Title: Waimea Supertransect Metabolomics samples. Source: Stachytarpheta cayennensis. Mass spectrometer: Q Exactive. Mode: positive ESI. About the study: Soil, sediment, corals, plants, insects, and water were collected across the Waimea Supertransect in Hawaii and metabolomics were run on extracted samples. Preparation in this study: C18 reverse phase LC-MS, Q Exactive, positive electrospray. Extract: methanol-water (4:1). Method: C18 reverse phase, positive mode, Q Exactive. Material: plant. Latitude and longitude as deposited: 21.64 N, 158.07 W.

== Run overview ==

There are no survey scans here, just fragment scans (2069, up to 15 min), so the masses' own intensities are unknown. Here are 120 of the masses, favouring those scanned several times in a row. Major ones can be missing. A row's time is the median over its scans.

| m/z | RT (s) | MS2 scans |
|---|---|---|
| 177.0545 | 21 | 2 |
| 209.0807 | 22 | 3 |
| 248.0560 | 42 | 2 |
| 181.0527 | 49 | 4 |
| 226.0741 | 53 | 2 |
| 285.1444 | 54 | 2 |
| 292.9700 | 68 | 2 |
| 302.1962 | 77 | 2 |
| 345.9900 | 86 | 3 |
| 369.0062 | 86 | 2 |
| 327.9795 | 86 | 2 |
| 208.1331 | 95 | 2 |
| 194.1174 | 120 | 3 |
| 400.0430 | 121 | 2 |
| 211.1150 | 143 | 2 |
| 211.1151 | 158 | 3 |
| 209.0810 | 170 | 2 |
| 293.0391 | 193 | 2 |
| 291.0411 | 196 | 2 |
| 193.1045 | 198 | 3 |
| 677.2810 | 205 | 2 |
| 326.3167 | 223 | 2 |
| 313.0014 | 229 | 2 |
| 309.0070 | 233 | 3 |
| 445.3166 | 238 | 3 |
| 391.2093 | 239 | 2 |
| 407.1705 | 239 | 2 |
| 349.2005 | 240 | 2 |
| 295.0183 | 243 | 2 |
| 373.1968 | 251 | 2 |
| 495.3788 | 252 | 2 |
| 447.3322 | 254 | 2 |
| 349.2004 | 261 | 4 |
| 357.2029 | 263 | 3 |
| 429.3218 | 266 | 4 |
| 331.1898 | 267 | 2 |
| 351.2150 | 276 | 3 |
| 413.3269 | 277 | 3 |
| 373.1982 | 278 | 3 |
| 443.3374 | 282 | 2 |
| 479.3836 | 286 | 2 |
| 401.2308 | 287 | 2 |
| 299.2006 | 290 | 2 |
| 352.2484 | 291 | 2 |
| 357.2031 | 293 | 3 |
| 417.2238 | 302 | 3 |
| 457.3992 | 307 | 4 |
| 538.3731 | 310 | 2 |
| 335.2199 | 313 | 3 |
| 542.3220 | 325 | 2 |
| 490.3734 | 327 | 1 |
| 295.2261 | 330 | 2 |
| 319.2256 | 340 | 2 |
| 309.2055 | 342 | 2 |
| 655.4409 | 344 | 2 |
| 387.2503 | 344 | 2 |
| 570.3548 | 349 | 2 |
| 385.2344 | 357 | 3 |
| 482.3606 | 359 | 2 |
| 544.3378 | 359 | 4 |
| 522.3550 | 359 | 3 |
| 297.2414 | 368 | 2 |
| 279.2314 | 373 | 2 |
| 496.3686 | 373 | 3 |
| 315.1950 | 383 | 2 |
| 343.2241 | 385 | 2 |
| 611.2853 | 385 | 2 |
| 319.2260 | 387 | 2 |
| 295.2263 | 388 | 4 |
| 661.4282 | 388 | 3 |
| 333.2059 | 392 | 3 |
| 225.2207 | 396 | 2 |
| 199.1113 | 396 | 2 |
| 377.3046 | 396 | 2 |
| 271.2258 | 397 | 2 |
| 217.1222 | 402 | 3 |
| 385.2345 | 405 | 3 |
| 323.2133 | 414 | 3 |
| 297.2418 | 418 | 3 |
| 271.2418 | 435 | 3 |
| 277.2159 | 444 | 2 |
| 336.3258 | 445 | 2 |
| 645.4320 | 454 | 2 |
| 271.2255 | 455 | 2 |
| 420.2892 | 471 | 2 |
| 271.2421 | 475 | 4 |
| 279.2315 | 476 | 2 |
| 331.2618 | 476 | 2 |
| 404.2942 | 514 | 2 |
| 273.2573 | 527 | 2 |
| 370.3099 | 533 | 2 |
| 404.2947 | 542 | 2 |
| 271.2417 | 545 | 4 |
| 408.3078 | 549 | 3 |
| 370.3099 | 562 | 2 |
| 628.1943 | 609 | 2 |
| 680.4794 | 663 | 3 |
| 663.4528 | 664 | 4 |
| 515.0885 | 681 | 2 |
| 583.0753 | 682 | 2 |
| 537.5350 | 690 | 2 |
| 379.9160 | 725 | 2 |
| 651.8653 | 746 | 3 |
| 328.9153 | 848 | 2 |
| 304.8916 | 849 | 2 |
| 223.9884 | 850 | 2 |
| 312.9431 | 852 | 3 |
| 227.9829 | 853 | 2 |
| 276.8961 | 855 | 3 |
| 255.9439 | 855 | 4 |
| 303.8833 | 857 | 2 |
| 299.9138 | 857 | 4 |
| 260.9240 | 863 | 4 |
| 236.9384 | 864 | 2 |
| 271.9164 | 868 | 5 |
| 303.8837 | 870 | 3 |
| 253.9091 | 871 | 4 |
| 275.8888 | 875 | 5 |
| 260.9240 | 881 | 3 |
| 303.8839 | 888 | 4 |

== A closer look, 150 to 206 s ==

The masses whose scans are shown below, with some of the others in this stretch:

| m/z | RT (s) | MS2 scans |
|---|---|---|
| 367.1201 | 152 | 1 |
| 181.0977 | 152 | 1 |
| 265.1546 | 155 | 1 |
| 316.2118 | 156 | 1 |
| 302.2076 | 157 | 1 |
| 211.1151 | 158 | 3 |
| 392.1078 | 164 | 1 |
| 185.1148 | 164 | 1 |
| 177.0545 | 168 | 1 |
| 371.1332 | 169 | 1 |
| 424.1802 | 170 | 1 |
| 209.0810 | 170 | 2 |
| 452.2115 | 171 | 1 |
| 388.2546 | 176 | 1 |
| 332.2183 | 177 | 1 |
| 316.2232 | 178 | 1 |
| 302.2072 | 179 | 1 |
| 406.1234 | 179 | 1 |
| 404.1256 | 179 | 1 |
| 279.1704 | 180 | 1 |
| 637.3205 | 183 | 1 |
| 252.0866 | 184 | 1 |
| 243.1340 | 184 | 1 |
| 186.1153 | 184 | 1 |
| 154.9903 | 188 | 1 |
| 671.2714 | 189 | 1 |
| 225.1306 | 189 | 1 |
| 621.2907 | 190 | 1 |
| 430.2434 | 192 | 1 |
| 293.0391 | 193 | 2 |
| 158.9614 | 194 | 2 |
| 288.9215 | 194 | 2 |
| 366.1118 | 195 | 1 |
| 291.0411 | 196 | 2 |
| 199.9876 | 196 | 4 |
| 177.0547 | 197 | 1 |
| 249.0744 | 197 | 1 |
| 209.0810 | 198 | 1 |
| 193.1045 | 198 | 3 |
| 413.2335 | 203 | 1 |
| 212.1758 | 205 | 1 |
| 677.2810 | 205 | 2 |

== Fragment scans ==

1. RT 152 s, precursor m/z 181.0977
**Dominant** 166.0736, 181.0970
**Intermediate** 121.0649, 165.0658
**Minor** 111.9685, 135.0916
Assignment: The ion is C9H13N2O2+. Confidence 0.99.
Annotated peaks: m/z 121.0649 C8H9O+; m/z 135.0916 C8H11N2+; m/z 165.0658 C8H9N2O2+; m/z 166.0736 C8H10N2O2+•; m/z 181.0970 C9H13N2O2+ precursor

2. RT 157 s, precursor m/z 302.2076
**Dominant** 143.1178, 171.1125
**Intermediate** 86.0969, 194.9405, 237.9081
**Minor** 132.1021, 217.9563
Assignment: Likely formula C14H27N3O4 ([M+H]+, ion C14H28N3O4+). Confidence 0.96.
Annotated peaks: m/z 86.0969 C5H12N+; m/z 132.1021 C6H14NO2+; m/z 143.1178 C7H15N2O+; m/z 171.1125 C8H15N2O2+
Possible structures for C14H27N3O4 [M+H]+ (probability): Ala-Val-Leu, CC(C)CC(NC(=O)C(NC(=O)C(C)N)C(C)C)C(=O)O 9%; Ala-Val-Ile, CCC(C)C(NC(=O)C(NC(=O)C(C)N)C(C)C)C(=O)O 6%; other 85%

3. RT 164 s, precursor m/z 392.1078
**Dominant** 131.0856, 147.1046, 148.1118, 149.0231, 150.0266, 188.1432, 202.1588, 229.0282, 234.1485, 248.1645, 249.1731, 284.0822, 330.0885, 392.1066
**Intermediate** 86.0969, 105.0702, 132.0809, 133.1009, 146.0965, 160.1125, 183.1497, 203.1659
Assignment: Low-mass fragments fit 160.1125 C11H14N+, 148.1118 C10H14N+, 146.0965 C10H12N+, 133.1009 C10H13+, 132.0809 C9H10N+, 131.0856 C10H11+, 105.0702 C8H9+, 86.0969 C5H12N+. No formula scored well. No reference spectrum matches.

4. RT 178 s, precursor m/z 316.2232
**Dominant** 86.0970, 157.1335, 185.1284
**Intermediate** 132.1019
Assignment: Likely formula C15H29N3O4 ([M+H]+, ion C15H30N3O4+). Confidence 0.99.
Annotated peaks: m/z 86.0970 C5H12N+; m/z 132.1019 C6H14NO2+; m/z 157.1335 C8H17N2O+; m/z 185.1284 C9H17N2O2+
Possible structures for C15H29N3O4 [M+H]+ (probability): Ala-Ile-Ile, CCC(C)C(NC(=O)C(NC(=O)C(C)N)C(C)CC)C(=O)O 8%; Ala-Ile-Leu, CCC(C)C(NC(=O)C(C)N)C(=O)NC(CC(C)C)C(=O)O 6%; Ala-Leu-Ile, CCC(C)C(NC(=O)C(CC(C)C)NC(=O)C(C)N)C(=O)O 5%; Ala-Leu-Leu, CC(C)CC(NC(=O)C(CC(C)C)NC(=O)C(C)N)C(=O)O 3%; other 78%

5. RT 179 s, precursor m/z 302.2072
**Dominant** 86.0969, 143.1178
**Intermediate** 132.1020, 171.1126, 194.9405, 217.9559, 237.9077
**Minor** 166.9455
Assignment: Likely formula C14H27N3O4 ([M+H]+, ion C14H28N3O4+). Confidence 0.96.
Annotated peaks: m/z 86.0969 C5H12N+; m/z 132.1020 C6H14NO2+; m/z 143.1178 C7H15N2O+; m/z 171.1126 C8H15N2O2+
Possible structures for C14H27N3O4 [M+H]+ (probability): Gly-Ile-Ile, CCC(C)C(NC(=O)C(NC(=O)CN)C(C)CC)C(=O)O 17%; Gly-Leu-Ile, CCC(C)C(NC(=O)C(CC(C)C)NC(=O)CN)C(=O)O 5%; Gly-Ile-Leu, CCC(C)C(NC(=O)CN)C(=O)NC(CC(C)C)C(=O)O 4%; other 74%

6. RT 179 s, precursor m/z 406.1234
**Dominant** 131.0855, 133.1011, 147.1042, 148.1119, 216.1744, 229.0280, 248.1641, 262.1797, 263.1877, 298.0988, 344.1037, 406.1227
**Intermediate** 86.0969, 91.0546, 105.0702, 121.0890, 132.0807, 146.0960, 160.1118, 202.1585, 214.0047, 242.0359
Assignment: Low-mass fragments fit 160.1118 C11H14N+, 148.1119 C10H14N+, 146.0960 C10H12N+, 133.1011 C10H13+, 132.0807 C9H10N+, 131.0855 C10H11+, 105.0702 C8H9+, 91.0546 C7H7+, 86.0969 C5H12N+. Often a marker: 86.0969 (leucine or isoleucine immonium); isomers are possible. No formula scored well. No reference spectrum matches.

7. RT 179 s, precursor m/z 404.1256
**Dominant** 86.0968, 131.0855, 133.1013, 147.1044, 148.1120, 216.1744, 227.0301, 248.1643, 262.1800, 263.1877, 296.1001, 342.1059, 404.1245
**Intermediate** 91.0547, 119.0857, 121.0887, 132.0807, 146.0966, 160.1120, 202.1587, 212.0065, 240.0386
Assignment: Low-mass fragments fit 160.1120 C11H14N+, 148.1120 C10H14N+, 146.0966 C10H12N+, 133.1013 C10H13+, 132.0807 C9H10N+, 131.0855 C10H11+, 119.0857 C9H11+, 91.0547 C7H7+, 86.0968 C5H12N+. Often a marker: 86.0968 (leucine or isoleucine immonium); isomers are possible. No formula scored well. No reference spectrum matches.

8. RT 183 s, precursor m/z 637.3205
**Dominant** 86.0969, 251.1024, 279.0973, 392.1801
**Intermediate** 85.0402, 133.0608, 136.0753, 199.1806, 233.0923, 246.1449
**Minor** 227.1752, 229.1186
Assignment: Low-mass fragments fit 86.0969 C5H12N+, 85.0402 C3H5N2O+. Often a marker: 86.0969 (leucine or isoleucine immonium); isomers are possible. No formula scored well. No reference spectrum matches.

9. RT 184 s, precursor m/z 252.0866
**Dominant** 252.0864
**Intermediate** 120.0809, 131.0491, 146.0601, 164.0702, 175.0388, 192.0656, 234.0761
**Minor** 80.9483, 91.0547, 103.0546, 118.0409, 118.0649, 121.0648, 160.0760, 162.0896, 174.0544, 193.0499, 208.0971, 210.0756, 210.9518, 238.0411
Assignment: Likely formula C12H13NO5 ([M+H]+, ion C12H14NO5+). Confidence 0.95.
Annotated peaks: m/z 91.0547 C7H7+; m/z 103.0546 C8H7+; m/z 118.0649 C8H8N+; m/z 120.0809 C8H10N+; m/z 121.0648 C8H9O+; m/z 131.0491 C9H7O+; m/z 146.0601 C9H8NO+; m/z 160.0760 C10H10NO+; m/z 164.0702 C9H10NO2+; m/z 174.0544 C10H8NO2+; m/z 175.0388 C10H7O3+; m/z 192.0656 C10H10NO3+; m/z 193.0499 C10H9O4+; m/z 208.0971 C11H14NO3+; m/z 210.0756 C10H12NO4+; m/z 234.0761 C12H12NO4+; m/z 252.0864 C12H14NO5+ precursor
Possible structures for C12H13NO5 [M+H]+ (probability): 4-(2-acetamido-2-carboxyethyl)benzoic acid, CC(=O)NC(Cc1ccc(C(=O)O)cc1)C(=O)O 23%; other 77%

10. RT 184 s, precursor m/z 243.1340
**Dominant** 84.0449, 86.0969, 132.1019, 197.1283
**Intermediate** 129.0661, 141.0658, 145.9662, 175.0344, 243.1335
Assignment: Likely formula C11H18N2O4 ([M+H]+, ion C11H19N2O4+). Confidence 0.82. Class: Carboxylic acids and derivatives.
Annotated peaks: m/z 84.0449 C4H6NO+; m/z 86.0969 C5H12N+; m/z 129.0661 C5H9N2O2+; m/z 132.1019 C6H14NO2+; m/z 141.0658 C6H9N2O2+; m/z 197.1283 C10H17N2O2+; m/z 243.1335 C11H19N2O4+ precursor
Possible structures for C11H18N2O4 [M+H]+ (probability): 3-(5-butan-2-yl-3,6-dioxopiperazin-2-yl)propanoic acid, CCC(C)C1NC(=O)C(CCC(=O)O)NC1=O 4%; PyroglutamylIsoleucine, CCC(C)C(NC(=O)C1CCC(=O)N1)C(=O)O 4%; Pyroglutamylleucine, CC(C)CC(NC(=O)C1CCC(=O)N1)C(=O)O 4%; other 88%

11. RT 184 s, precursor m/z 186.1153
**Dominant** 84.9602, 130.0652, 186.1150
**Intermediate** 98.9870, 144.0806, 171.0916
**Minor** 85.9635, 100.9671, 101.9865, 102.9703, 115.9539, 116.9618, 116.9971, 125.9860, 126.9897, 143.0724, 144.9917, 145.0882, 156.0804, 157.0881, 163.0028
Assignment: Low-mass fragments fit 171.0916 C11H11N2+, 156.0804 C11H10N+, 144.0806 C10H10N+, 130.0652 C9H8N+. Often a marker: 130.0652 (indole methylene); isomers are possible. No formula scored well. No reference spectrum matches.

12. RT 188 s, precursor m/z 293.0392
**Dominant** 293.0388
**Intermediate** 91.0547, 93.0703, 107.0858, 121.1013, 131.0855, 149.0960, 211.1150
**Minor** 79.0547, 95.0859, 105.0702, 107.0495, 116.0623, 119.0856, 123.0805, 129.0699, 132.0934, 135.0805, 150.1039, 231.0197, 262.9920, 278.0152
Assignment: Low-mass fragments fit 107.0495 C7H7O+, 91.0547 C7H7+, 79.0547 C6H7+. Often a marker: 91.0547 (benzyl or tropylium); isomers are possible. No formula scored well. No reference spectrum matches.

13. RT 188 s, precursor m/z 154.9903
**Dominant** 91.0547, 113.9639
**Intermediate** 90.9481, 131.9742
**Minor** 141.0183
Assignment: Probably not a sample metabolite as such: iron adduct ion, FeC4H7N2O+. Confidence 0.86.

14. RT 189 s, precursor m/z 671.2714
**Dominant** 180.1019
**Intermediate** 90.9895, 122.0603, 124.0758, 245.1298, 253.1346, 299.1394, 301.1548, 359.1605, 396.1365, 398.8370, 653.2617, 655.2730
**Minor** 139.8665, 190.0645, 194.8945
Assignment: Ranked ion formulas (unconfirmed): C33H40FN4O10+ 0.56; C39H40N2NaO7+ 0.41. The first would be C33H39FN4O10 as [M+H]+. If C33H40FN4O10+: fragment formulas: 653.2617 C33H38FN4O9+, 396.1365 C21H19FN3O4+, 301.1548 C17H21N2O3+, 245.1298 C11H18FN2O3+, 190.0645 C14H8N+, 180.1019 C10H14NO2+, 124.0758 C7H10NO+, 122.0603 C7H8NO+. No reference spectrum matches.

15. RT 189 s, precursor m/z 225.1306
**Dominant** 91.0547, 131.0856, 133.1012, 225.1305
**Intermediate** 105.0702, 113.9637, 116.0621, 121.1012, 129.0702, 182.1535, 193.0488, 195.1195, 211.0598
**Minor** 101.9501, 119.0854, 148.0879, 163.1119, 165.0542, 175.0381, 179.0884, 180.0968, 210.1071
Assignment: Likely formula C13H20OS ([M+H]+, ion C13H21OS+). Confidence 0.78.
Annotated peaks: m/z 91.0547 C7H7+; m/z 105.0702 C8H9+; m/z 116.0621 C9H8+•; m/z 119.0854 C9H11+; m/z 121.1012 C9H13+; m/z 129.0702 C10H9+; m/z 131.0856 C10H11+; m/z 133.1012 C10H13+; m/z 148.0879 C10H12O+•; m/z 163.1119 C11H15O+; m/z 179.0884 C11H15S+; m/z 195.1195 C12H19S+; m/z 210.1071 C12H18OS+•; m/z 225.1305 C13H21OS+ precursor
Possible structures for C13H20OS [M+H]+ (probability): 1-(3,4-dimethylphenyl)-2-propylsulfanylethanol, CCCSCC(O)c1ccc(C)c(C)c1 5%; 1-(2,3-dimethylphenyl)-2-propylsulfanylethanol, CCCSCC(O)c1cccc(C)c1C 3%; CC12CCC(O)CC1(S)CC=C1CCC12 3%; other 89%

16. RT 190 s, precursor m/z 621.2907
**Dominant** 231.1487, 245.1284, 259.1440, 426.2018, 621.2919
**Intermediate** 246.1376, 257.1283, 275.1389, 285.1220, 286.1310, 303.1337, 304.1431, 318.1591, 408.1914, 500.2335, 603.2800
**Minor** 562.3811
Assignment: Tentative composition C33H41N4O8+. Confidence 0.51.
Annotated peaks: m/z 231.1487 C14H19N2O+; m/z 245.1284 C14H17N2O2+; m/z 257.1283 C15H17N2O2+; m/z 259.1440 C15H19N2O2+; m/z 275.1389 C15H19N2O3+; m/z 285.1220 C13H19NO6+•; m/z 286.1310 C16H18N2O3+•; m/z 303.1337 C16H19N2O4+; m/z 304.1431 C16H20N2O4+•; m/z 408.1914 C23H26N3O4+; m/z 426.2018 C23H28N3O5+; m/z 603.2800 C33H39N4O7+; m/z 621.2919 C33H41N4O8+ precursor

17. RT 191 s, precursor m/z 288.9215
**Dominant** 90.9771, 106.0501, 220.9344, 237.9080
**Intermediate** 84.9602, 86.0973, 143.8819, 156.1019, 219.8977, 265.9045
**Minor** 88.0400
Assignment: Likely inorganic or metal-containing ion. Confidence 0.80.

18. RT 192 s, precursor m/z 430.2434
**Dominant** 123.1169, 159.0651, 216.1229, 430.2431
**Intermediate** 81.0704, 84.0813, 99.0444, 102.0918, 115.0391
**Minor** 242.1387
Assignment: [M+H]+ of C21H35NO8, probably COC(=O)CCC(=O)OCCN1C(C)(C)CC(OC(=O)CCC(=O)OC)CC1(C)C. Confidence 0.78.
Annotated peaks: m/z 81.0704 C6H9+; m/z 84.0813 C5H10N+ tetrahydropyridinium (piperidine type); m/z 99.0444 C5H7O2+; m/z 102.0918 C5H12NO+; m/z 115.0391 C5H7O3+; m/z 123.1169 C9H15+; m/z 159.0651 C7H11O4+; m/z 216.1229 C10H18NO4+; m/z 242.1387 C12H20NO4+; m/z 430.2431 C21H36NO8+ precursor
Possible structures for C21H35NO8 [M+H]+ (probability): COC(=O)CCC(=O)OCCN1C(C)(C)CC(OC(=O)CCC(=O)OC)CC1(C)C 78%; other 22%

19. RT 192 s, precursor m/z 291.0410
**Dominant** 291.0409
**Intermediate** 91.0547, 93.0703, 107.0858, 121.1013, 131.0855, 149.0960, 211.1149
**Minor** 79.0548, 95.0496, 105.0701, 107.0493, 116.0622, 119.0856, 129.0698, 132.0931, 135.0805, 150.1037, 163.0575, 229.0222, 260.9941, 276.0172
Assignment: Low-mass fragments fit 131.0855 C10H11+, 129.0698 C10H9+, 107.0493 C7H7O+, 105.0701 C8H9+, 95.0496 C6H7O+, 93.0703 C7H9+, 91.0547 C7H7+, 79.0548 C6H7+. Often a marker: 91.0547 (benzyl or tropylium); isomers are possible. No formula scored well. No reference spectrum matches.

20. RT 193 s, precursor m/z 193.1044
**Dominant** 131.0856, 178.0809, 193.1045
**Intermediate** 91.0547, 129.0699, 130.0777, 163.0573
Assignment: The ion is C12H17S+. Confidence 1.00.
Annotated peaks: m/z 91.0547 C7H7+; m/z 129.0699 C10H9+; m/z 130.0777 C10H10+•; m/z 131.0856 C10H11+; m/z 163.0573 C10H11S+; m/z 178.0809 C11H14S+•; m/z 193.1045 C12H17S+ precursor

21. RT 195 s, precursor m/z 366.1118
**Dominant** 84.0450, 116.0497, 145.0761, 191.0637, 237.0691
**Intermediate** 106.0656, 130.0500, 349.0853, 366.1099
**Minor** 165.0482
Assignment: Mass differences fit C5H7NO3 to 237.0691. Ranked ion formulas (unconfirmed): C16H20N3O5S+ 0.78. The first would be C16H19N3O5S as [M+H]+. If C16H20N3O5S+: fragments: 349.0853 C16H17N2O5S+, 237.0691 C11H13N2O2S+, 191.0637 C10H11N2S+, 165.0482 C8H9N2S+, 145.0761 C9H9N2+, 130.0500 C5H8NO3+, 116.0497 C8H6N+, 106.0656 C7H8N+, 84.0450 C4H6NO+. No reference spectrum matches.

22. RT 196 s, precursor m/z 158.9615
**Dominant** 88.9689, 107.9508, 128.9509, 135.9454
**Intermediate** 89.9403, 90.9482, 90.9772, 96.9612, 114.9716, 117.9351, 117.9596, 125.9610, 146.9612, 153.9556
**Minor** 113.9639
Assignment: Likely salt cluster ion. Confidence 0.80.

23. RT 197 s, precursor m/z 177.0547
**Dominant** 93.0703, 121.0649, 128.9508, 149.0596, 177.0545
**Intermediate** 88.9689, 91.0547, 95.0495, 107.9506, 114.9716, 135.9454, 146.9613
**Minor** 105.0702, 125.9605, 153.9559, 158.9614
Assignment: Tentative composition C10H9O3+. Confidence 0.72.
Annotated peaks: m/z 91.0547 C7H7+; m/z 93.0703 C7H9+; m/z 95.0495 C6H7O+; m/z 105.0702 C8H9+; m/z 121.0649 C8H9O+; m/z 149.0596 C9H9O2+; m/z 177.0545 C10H9O3+ precursor

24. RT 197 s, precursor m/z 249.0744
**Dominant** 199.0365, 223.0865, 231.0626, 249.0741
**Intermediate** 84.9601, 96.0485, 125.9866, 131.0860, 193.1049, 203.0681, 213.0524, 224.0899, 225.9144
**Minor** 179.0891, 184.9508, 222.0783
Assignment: Likely formula C11H14O5 ([M+Na]+, ion C11H14NaO5+). Confidence 0.84.
Annotated peaks: m/z 131.0860 C10H11+; m/z 203.0681 C10H12NaO3+; m/z 231.0626 C11H12NaO4+; m/z 249.0741 C11H14NaO5+ precursor
Possible structures for C11H14O5 [M+Na]+ (probability): Genipin, COC(=O)C1=COC(O)C2C(CO)=CCC12 37%; COC(=O)C1=C2CCC(C)=C2C(O)OC1O 10%; other 53%

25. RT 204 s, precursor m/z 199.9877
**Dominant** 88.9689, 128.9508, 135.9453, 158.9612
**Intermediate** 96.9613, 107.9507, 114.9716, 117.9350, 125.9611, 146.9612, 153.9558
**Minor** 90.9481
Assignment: Likely inorganic or metal-containing ion. Confidence 0.80.

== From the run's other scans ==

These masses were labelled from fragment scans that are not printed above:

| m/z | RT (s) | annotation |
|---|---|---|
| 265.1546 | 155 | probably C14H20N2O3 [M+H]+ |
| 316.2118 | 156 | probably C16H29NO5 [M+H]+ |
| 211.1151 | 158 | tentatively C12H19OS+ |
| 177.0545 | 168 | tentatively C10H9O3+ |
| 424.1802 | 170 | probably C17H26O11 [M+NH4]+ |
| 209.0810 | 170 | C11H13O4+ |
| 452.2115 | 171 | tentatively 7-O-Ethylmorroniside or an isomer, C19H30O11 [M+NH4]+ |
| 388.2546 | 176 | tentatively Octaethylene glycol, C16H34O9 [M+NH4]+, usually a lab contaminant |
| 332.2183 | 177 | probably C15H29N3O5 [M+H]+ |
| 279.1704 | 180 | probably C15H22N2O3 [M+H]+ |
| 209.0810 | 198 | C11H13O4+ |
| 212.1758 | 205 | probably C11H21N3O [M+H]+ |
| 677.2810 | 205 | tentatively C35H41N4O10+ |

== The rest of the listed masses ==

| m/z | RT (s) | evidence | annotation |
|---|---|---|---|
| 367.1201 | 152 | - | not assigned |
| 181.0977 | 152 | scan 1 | C9H13N2O2+ |
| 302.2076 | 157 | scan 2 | probably C14H27N3O4 [M+H]+ |
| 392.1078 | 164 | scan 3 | not assigned |
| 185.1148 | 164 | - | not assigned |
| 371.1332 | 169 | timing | probably [M+H-2H2O]+ of the molecule that gives 424.1802 (C17H26O11) |
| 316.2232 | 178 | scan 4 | probably C15H29N3O4 [M+H]+ |
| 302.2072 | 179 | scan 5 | probably C14H27N3O4 [M+H]+ |
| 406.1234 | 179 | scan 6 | not assigned |
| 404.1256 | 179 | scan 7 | not assigned |
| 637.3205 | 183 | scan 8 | not assigned |
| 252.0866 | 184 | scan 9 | probably C12H13NO5 [M+H]+ |
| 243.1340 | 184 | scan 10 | probably C11H18N2O4 [M+H]+ |
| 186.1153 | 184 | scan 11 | not assigned |
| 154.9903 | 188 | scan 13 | probably an iron adduct ion |
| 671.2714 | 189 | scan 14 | not assigned |
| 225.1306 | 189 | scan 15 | probably C13H20OS [M+H]+ |
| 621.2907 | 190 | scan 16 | tentatively C33H41N4O8+ |
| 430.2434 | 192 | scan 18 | likely COC(=O)CCC(=O)OCCN1C(C)(C)CC(OC(=O)CCC(=O)OC)CC1(C)C, C21H35NO8 [M+H]+, usually a lab contaminant |
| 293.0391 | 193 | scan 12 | not assigned |
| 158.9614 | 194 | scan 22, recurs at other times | probably a salt cluster ion (perhaps background, or a peak's tail) |
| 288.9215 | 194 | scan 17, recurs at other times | probably an inorganic or metal-containing ion (perhaps background, or a peak's tail) |
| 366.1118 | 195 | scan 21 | not assigned |
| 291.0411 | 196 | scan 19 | not assigned |
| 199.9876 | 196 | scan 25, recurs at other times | probably an inorganic or metal-containing ion (perhaps background, or a peak's tail) |
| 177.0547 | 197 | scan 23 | tentatively C10H9O3+ |
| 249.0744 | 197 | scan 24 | probably C11H14O5 [M+Na]+ |
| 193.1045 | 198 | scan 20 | C12H17S+ |
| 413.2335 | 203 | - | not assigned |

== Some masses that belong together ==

- At 170 s, 2 masses probably come from one molecule, C17H26O11: 424.1802 [M+NH4]+ and 371.1332 [M+H-2H2O]+.